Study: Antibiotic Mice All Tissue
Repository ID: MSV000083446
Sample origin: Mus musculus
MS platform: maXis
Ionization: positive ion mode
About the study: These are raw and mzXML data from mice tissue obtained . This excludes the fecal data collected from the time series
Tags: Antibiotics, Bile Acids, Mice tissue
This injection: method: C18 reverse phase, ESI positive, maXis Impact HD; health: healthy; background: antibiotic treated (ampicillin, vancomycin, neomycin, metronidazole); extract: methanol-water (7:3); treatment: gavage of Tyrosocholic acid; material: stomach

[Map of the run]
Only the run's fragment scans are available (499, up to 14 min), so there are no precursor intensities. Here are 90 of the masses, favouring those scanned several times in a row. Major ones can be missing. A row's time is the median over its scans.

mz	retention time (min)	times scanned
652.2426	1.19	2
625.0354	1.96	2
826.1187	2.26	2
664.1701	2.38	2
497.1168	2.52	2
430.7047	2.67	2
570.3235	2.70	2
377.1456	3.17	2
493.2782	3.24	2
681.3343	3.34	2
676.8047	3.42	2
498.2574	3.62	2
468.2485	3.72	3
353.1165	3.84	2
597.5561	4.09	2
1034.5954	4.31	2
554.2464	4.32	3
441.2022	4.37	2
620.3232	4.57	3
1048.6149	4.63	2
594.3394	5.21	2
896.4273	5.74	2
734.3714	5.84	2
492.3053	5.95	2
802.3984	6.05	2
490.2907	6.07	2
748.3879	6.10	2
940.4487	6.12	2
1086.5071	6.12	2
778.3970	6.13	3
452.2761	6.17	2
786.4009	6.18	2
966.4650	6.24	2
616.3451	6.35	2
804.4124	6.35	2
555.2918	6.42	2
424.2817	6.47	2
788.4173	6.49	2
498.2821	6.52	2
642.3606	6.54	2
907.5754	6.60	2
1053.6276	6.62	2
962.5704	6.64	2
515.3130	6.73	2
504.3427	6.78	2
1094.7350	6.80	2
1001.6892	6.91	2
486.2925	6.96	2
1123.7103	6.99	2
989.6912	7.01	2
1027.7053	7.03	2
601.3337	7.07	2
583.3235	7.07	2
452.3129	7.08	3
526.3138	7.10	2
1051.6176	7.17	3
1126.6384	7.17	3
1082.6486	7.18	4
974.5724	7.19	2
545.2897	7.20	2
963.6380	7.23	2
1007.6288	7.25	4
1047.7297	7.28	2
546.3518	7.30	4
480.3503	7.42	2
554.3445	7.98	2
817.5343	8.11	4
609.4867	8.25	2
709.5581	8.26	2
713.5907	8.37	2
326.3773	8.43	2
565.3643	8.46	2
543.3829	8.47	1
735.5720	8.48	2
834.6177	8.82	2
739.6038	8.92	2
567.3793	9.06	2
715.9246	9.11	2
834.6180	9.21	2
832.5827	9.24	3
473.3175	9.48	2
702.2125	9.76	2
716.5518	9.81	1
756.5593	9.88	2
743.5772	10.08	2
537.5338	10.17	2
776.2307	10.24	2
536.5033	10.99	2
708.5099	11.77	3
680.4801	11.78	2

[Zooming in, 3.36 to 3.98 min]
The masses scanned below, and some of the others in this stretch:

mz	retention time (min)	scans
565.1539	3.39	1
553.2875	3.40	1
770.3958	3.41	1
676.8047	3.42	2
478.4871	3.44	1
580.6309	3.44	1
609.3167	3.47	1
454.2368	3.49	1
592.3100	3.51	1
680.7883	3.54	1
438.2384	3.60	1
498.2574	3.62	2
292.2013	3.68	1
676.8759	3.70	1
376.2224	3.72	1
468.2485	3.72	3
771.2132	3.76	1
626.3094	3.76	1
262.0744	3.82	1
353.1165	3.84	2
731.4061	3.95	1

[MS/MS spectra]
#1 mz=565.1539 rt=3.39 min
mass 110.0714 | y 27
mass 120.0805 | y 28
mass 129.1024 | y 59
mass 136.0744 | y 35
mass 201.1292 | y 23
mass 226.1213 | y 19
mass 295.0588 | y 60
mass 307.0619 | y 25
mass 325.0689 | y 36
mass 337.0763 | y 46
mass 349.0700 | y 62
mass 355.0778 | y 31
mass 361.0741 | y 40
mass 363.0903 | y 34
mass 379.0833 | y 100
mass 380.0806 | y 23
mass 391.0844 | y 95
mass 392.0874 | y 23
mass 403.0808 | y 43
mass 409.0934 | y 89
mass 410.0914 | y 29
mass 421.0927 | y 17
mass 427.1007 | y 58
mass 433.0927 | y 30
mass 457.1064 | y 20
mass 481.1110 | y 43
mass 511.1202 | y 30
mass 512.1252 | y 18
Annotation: Losses from the precursor: 3 H2O to 511.1202. Fragments with one fitting formula: 129.1024 C6H13N2O+, 120.0805 C8H10N+. No confident formula. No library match.

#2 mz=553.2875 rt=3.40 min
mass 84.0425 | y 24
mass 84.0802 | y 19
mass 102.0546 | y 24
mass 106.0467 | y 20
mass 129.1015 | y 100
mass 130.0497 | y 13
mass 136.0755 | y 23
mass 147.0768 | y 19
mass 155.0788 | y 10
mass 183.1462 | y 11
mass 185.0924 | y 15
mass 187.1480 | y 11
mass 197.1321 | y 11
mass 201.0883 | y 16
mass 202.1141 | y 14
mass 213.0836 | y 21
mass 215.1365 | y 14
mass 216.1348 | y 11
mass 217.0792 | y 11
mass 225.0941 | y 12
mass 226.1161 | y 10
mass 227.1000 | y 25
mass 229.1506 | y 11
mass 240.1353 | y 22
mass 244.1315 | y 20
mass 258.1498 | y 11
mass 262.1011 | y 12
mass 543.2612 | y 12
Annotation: Fragments with one fitting formula: 136.0755 C8H10NO+, 130.0497 C5H8NO3+, 102.0546 C4H8NO2+, 84.0802 C5H10N+. No confident formula. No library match.

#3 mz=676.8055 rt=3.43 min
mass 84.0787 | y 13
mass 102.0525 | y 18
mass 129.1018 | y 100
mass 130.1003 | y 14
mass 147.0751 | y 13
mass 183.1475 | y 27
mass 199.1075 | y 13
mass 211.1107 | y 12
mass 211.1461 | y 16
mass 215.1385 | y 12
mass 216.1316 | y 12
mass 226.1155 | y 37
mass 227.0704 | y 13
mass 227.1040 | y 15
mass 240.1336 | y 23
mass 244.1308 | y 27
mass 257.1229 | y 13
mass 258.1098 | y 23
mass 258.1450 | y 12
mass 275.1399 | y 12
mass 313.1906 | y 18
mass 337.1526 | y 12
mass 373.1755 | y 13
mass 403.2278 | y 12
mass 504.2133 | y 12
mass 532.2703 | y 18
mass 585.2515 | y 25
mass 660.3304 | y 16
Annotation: Fragments with one fitting formula: 147.0751 C5H11N2O3+. No confident formula. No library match.

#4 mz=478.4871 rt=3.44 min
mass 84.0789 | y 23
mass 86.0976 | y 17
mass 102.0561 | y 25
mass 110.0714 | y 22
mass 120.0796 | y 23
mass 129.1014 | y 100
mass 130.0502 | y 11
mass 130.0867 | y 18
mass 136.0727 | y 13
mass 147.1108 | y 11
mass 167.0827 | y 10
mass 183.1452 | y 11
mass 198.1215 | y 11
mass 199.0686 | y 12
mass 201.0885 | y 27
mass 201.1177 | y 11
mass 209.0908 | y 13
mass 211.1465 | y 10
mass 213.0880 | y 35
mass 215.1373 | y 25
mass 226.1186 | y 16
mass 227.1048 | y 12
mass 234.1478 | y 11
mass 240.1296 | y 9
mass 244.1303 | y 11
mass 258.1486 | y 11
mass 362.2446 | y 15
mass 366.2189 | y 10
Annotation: Fragments with one fitting formula: 130.0867 C6H12NO2+, 130.0502 C5H8NO3+, 120.0796 C8H10N+. No confident formula. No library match.

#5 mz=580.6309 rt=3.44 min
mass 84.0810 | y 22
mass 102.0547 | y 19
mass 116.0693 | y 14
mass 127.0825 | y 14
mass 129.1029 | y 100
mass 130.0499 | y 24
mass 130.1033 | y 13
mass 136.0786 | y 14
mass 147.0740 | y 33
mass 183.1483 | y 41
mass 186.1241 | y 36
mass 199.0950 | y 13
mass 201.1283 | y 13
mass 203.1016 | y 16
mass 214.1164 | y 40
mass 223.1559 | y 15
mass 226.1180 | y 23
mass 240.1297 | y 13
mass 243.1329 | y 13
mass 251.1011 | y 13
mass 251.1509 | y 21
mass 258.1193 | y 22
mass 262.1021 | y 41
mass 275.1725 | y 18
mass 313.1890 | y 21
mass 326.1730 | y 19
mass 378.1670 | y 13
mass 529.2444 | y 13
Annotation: Fragments with one fitting formula: 130.0499 C5H8NO3+, 116.0693 C5H10NO2+, 102.0547 C4H8NO2+, 84.0810 C5H10N+. No confident formula. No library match.

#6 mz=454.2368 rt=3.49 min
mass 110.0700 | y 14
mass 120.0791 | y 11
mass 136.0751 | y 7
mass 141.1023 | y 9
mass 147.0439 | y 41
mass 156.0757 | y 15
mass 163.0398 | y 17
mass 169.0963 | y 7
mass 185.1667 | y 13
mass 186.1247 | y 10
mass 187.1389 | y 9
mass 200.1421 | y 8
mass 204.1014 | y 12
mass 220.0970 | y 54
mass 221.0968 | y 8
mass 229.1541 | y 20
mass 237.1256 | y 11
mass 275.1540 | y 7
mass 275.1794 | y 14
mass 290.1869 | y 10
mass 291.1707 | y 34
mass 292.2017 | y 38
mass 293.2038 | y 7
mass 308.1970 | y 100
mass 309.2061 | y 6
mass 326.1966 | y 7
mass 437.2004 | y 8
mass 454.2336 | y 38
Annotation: Fragments with one fitting formula: 156.0757 C6H10N3O2+, 141.1023 C7H13N2O+, 110.0700 C5H8N3+. Candidate ion formulas, none certain: C22H36N3O5S+, score 0.15. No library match.

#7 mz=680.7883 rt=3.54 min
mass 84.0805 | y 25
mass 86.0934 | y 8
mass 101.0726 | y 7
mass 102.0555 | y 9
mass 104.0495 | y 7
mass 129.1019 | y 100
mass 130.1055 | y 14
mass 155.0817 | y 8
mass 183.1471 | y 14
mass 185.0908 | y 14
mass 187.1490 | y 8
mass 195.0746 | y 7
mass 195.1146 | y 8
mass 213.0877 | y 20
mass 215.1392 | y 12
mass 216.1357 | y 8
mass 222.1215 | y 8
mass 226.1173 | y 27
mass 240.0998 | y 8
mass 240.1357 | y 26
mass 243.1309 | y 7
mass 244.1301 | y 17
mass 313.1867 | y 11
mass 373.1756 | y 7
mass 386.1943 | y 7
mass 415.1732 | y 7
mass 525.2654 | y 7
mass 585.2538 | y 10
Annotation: Fragments with one fitting formula: 129.1019 C6H13N2O+, 104.0495 C7H6N+, 84.0805 C5H10N+. No confident formula. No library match.

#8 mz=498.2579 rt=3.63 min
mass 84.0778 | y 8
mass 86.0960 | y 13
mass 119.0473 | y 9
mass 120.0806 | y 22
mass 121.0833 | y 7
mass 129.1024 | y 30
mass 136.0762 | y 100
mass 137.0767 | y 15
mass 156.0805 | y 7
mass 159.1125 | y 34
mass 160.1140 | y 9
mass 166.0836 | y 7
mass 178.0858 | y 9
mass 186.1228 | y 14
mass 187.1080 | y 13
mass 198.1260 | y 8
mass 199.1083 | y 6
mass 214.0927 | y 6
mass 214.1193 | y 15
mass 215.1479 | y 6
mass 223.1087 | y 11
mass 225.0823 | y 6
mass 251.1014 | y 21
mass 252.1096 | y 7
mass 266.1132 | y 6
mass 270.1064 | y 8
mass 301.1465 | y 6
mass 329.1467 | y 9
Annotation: Fragments with one fitting formula: 156.0805 C11H10N+, 129.1024 C6H13N2O+, 120.0806 C8H10N+, 86.0960 C5H12N+. No confident formula. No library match.

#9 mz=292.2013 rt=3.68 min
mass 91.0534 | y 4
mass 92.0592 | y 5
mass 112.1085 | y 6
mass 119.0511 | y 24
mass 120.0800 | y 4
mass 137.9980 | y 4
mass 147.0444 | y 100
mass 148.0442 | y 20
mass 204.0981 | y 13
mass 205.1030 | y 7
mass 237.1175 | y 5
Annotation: Best ion formula, uncertain: C16H26N3O2+. Possibly formed in the source.
Annotated peaks: 91.0534: C7H7+; 147.0444: C9H7O2+

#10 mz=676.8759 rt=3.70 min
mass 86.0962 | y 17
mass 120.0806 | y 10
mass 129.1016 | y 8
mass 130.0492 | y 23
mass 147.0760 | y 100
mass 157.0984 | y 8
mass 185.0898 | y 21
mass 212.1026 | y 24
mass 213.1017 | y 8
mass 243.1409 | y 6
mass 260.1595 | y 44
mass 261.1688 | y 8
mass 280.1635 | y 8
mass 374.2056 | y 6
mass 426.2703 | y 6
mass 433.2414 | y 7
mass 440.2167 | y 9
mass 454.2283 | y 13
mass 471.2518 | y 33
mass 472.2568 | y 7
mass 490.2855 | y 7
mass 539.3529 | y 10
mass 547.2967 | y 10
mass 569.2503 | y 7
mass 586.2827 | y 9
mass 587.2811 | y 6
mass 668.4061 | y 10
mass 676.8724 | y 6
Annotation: Fragments with one fitting formula: 147.0760 C5H11N2O3+, 130.0492 C5H8NO3+, 120.0806 C8H10N+, 86.0962 C5H12N+. No confident formula. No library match.

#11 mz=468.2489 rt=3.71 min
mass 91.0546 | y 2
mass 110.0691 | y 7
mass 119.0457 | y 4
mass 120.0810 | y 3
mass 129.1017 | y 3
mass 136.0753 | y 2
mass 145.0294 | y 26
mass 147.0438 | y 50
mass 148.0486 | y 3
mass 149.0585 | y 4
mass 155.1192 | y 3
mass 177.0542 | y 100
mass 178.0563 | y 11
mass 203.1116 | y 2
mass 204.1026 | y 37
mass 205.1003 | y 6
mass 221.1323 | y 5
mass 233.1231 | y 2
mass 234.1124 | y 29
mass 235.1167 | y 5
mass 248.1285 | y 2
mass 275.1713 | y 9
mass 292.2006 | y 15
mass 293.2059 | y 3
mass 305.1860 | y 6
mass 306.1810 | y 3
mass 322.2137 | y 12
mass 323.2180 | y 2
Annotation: [M+H]+ of C26H33N3O5; a weak lead is COc1cc(C=CC(=O)NCCCCN(CCCN)C(=O)C=Cc2ccc(O)cc2)ccc1O or something close to it. Likely class: Cinnamic acids and derivatives.
Annotated peaks: 147.0438: C9H7O2+; 149.0585: C9H9O2+; 177.0542: C10H9O3+; 205.1003: C16H13+; 221.1323: C17H17+; 234.1124: C13H16NO3+; 292.2006: C16H26N3O2+; 305.1860: C17H25N2O3+; 322.2137: C22H28NO+
Possible structures for C26H33N3O5 [M+H]+ (probability): COc1cc(C=CC(=O)NCCCCN(CCCN)C(=O)C=Cc2ccc(O)cc2)ccc1O, p=0.12; COc1cc(C=CC(=O)NCCCCNCCCNC(=O)C=Cc2ccc(O)cc2)ccc1O, p=0.11; COc1cc(C=CC(=O)N(CCCCN)CCCNC(=O)C=Cc2ccc(O)cc2)ccc1O, p=0.10; COc1cc(C=CC(=O)NCCCNCCCCNC(=O)C=Cc2ccc(O)cc2)ccc1O, p=0.05; not listed, p=0.62

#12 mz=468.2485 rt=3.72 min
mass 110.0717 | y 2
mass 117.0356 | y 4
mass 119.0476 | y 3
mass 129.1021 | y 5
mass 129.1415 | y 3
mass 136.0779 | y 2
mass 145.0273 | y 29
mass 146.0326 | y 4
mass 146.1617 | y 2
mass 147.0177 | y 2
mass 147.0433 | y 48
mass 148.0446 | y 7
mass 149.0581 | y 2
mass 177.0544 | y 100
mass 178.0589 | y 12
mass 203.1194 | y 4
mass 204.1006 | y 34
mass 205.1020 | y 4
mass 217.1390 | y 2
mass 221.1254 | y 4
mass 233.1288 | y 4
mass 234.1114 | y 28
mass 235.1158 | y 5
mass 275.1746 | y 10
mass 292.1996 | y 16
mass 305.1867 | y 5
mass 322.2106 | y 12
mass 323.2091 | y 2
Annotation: [M+H]+ of C26H33N3O5; a weak lead is COc1cc(C=CC(=O)NCCCCNCCCNC(=O)C=Cc2ccc(O)cc2)ccc1O or something close to it.
Annotated peaks: 129.1021: C6H13N2O+; 145.0273: C9H5O2+; 147.0433: C9H7O2+; 177.0544: C10H9O3+; 204.1006: C12H14NO2+; 233.1288: C13H17N2O2+; 234.1114: C13H16NO3+; 275.1746: C16H23N2O2+; 292.1996: C16H26N3O2+; 322.2106: C17H28N3O3+
Possible structures for C26H33N3O5 [M+H]+ (probability): COc1cc(C=CC(=O)NCCCCNCCCNC(=O)C=Cc2ccc(O)cc2)ccc1O, p=0.07; COc1cc(C=CC(=O)NCCCNCCCCNC(=O)C=Cc2ccc(O)cc2)ccc1O, p=0.05; COc1cc(C=CC(=O)N(CCCCN)CCCNC(=O)C=Cc2ccc(O)cc2)ccc1O, p=0.04; COc1cc(C=CC(=O)N(CCCN)CCCCNC(=O)C=Cc2ccc(O)cc2)ccc1O, p=0.04; COc1cc(C=CC(=O)NCCCN(CCCCN)C(=O)C=Cc2ccc(O)cc2)ccc1O, p=0.03; not listed, p=0.77

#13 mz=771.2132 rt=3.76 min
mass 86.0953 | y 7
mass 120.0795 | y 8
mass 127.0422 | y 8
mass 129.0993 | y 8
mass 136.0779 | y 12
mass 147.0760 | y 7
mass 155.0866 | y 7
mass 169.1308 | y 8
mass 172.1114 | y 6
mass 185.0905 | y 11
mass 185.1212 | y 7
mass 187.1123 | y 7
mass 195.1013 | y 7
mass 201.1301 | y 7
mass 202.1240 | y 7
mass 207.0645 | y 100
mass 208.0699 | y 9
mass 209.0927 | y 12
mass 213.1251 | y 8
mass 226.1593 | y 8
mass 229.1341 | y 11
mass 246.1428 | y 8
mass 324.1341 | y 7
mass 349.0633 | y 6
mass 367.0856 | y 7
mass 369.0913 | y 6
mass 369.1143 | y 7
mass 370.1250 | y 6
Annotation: Best ion formula, uncertain: C37H39O18+. This scan alone may not settle the call.
Annotated peaks: 195.1013: C11H15O3+; 207.0645: C11H11O4+; 367.0856: C13H19O12+

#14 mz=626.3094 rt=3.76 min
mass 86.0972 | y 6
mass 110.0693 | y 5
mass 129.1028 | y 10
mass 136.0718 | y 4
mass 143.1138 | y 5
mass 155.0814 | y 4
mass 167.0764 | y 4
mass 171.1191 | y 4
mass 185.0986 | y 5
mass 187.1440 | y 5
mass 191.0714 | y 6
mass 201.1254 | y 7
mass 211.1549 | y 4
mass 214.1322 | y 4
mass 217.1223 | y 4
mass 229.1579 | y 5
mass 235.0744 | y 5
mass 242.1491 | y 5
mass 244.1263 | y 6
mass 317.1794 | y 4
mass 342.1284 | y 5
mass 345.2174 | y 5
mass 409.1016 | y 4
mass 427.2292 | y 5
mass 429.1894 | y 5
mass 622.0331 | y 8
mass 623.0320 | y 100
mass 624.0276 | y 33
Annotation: Best ion formula, uncertain: C29H45N4O11+. What was isolated is the M+1 isotope of that ion.

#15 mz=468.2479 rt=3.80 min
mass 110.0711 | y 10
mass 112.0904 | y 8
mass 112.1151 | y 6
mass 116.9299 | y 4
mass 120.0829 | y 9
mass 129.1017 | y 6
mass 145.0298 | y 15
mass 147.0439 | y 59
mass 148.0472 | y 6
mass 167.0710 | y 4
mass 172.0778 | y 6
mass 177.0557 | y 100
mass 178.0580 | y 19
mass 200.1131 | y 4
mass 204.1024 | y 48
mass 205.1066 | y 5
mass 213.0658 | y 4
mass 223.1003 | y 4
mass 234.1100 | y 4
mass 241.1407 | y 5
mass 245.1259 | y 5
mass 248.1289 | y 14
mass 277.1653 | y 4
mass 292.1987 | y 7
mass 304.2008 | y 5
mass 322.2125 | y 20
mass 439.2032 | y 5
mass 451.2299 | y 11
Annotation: [M+H]+ of C26H33N3O5; a weak lead is COc1cc(C=CC(=O)NCCCCNCCCNC(=O)C=Cc2ccc(O)cc2)ccc1O or something close to it.
Annotated peaks: 110.0711: C5H8N3+; 129.1017: C6H13N2O+; 147.0439: C9H7O2+; 177.0557: C13H7N+•; 213.0658: C12H9N2O2+; 248.1289: C17H16N2+•; 304.2008: C17H26N3O2+
Possible structures for C26H33N3O5 [M+H]+ (probability): COc1cc(C=CC(=O)NCCCCNCCCNC(=O)C=Cc2ccc(O)cc2)ccc1O, p=0.06; COc1cc(C=CC(=O)NCCCNCCCCNC(=O)C=Cc2ccc(O)cc2)ccc1O, p=0.05; COc1cc(C=CC(=O)N(CCCCN)CCCNC(=O)C=Cc2ccc(O)cc2)ccc1O, p=0.04; COc1cc(C=CC(=O)N(CCCN)CCCCNC(=O)C=Cc2ccc(O)cc2)ccc1O, p=0.04; COc1cc(C=CC(=O)NCCCN(CCCCN)C(=O)C=Cc2ccc(O)cc2)ccc1O, p=0.03; not listed, p=0.78

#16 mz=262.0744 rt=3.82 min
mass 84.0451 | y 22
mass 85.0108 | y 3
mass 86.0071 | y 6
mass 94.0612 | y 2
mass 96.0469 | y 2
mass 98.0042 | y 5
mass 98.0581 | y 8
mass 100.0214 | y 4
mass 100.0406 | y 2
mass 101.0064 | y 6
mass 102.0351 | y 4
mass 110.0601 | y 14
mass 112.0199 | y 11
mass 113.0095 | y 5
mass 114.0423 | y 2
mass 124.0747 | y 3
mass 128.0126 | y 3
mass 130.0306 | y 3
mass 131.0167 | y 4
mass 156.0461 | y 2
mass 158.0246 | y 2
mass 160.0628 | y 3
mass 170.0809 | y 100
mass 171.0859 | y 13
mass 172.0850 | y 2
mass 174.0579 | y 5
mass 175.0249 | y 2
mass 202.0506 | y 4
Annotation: Fragments with one fitting formula: 170.0809 C8H12NO3+, 110.0601 C6H8NO+. Candidate ion formulas, none certain: C10H16NO5S+, score 0.09. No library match.

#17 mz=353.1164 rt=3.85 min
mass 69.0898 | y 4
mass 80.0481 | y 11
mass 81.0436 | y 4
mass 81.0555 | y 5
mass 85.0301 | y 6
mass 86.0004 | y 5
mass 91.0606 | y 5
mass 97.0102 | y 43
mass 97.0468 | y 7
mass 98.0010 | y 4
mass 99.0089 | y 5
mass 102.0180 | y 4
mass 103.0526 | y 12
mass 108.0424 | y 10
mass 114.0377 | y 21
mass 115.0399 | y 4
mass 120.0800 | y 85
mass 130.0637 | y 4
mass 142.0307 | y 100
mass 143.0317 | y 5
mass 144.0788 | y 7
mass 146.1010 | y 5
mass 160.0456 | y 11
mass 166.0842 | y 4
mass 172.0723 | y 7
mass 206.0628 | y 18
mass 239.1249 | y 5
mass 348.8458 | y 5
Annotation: C16H21N2O5S+; most likely C16H20N2O5S as [M+H]+. No structure assigned. Likely class: Carboxylic acids and derivatives.
Annotated peaks: 81.0436: C4H5N2+; 97.0102: C5H5S+; 102.0180: C3H4NO3+; 114.0377: C5H8NS+; 120.0800: C8H10N+; 130.0637: C9H8N+; 142.0307: C6H8NOS+; 206.0628: C11H12NOS+

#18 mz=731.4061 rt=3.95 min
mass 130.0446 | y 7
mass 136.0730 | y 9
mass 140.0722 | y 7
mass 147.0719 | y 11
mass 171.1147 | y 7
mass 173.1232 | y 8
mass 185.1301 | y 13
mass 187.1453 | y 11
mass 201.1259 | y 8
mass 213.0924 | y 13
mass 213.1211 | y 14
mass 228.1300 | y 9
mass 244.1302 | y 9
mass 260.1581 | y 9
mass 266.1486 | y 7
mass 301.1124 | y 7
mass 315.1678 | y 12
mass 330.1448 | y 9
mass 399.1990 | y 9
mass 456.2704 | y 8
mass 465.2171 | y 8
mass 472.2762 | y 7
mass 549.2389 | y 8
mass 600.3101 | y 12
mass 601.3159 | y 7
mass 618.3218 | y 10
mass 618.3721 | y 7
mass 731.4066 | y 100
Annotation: C35H55N8O9+; most likely C35H54N8O9 as [M+H]+. No structure assigned. This scan alone may not settle the call.
Annotated peaks: 201.1259: C14H17O+; 228.1300: C5H18N5O5+; 244.1302: C11H14N7+; 266.1486: C13H20N3O3+; 301.1124: C11H17N4O6+; 465.2171: C19H29N8O6+; 472.2762: C21H38N5O7+; 549.2389: C23H33N8O8+; 600.3101: C29H42N7O7+; 618.3218: C29H44N7O8+; 731.4066: C35H55N8O9+ (precursor)
Possible structures for C35H54N8O9 [M+H]+ (probability): CC(C)CC(N)C(=O)N1CCCC1C(=O)NC(Cc1ccccc1)C(=O)NC(CC(N)=O)C(=O)NC(CCC(N)=O)C(=O)NC(CC(C)C)C(=O)O, p=0.21; not listed, p=0.79

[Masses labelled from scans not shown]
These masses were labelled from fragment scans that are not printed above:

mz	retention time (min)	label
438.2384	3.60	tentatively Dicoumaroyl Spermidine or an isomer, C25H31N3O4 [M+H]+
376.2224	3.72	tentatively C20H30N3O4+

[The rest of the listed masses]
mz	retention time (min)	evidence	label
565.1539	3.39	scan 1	unassigned
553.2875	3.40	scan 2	unassigned
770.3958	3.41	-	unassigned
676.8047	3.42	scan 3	unassigned
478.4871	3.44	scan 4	unassigned
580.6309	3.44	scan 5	unassigned
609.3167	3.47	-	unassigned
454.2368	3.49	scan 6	unassigned
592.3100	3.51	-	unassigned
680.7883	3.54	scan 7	unassigned
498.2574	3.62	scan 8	unassigned
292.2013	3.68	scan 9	tentatively C16H26N3O2+
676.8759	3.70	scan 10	unassigned
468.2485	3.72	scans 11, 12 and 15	tentatively COc1cc(C=CC(=O)NCCCCN(CCCN)C(=O)C=Cc2ccc(O)cc2)ccc1O or an isomer, C26H33N3O5 [M+H]+
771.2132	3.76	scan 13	tentatively C37H39O18+
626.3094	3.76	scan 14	perhaps an isotope peak of C29H45N4O11+
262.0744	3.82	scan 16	unassigned
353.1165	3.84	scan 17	probably C16H20N2O5S [M+H]+
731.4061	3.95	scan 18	probably C35H54N8O9 [M+H]+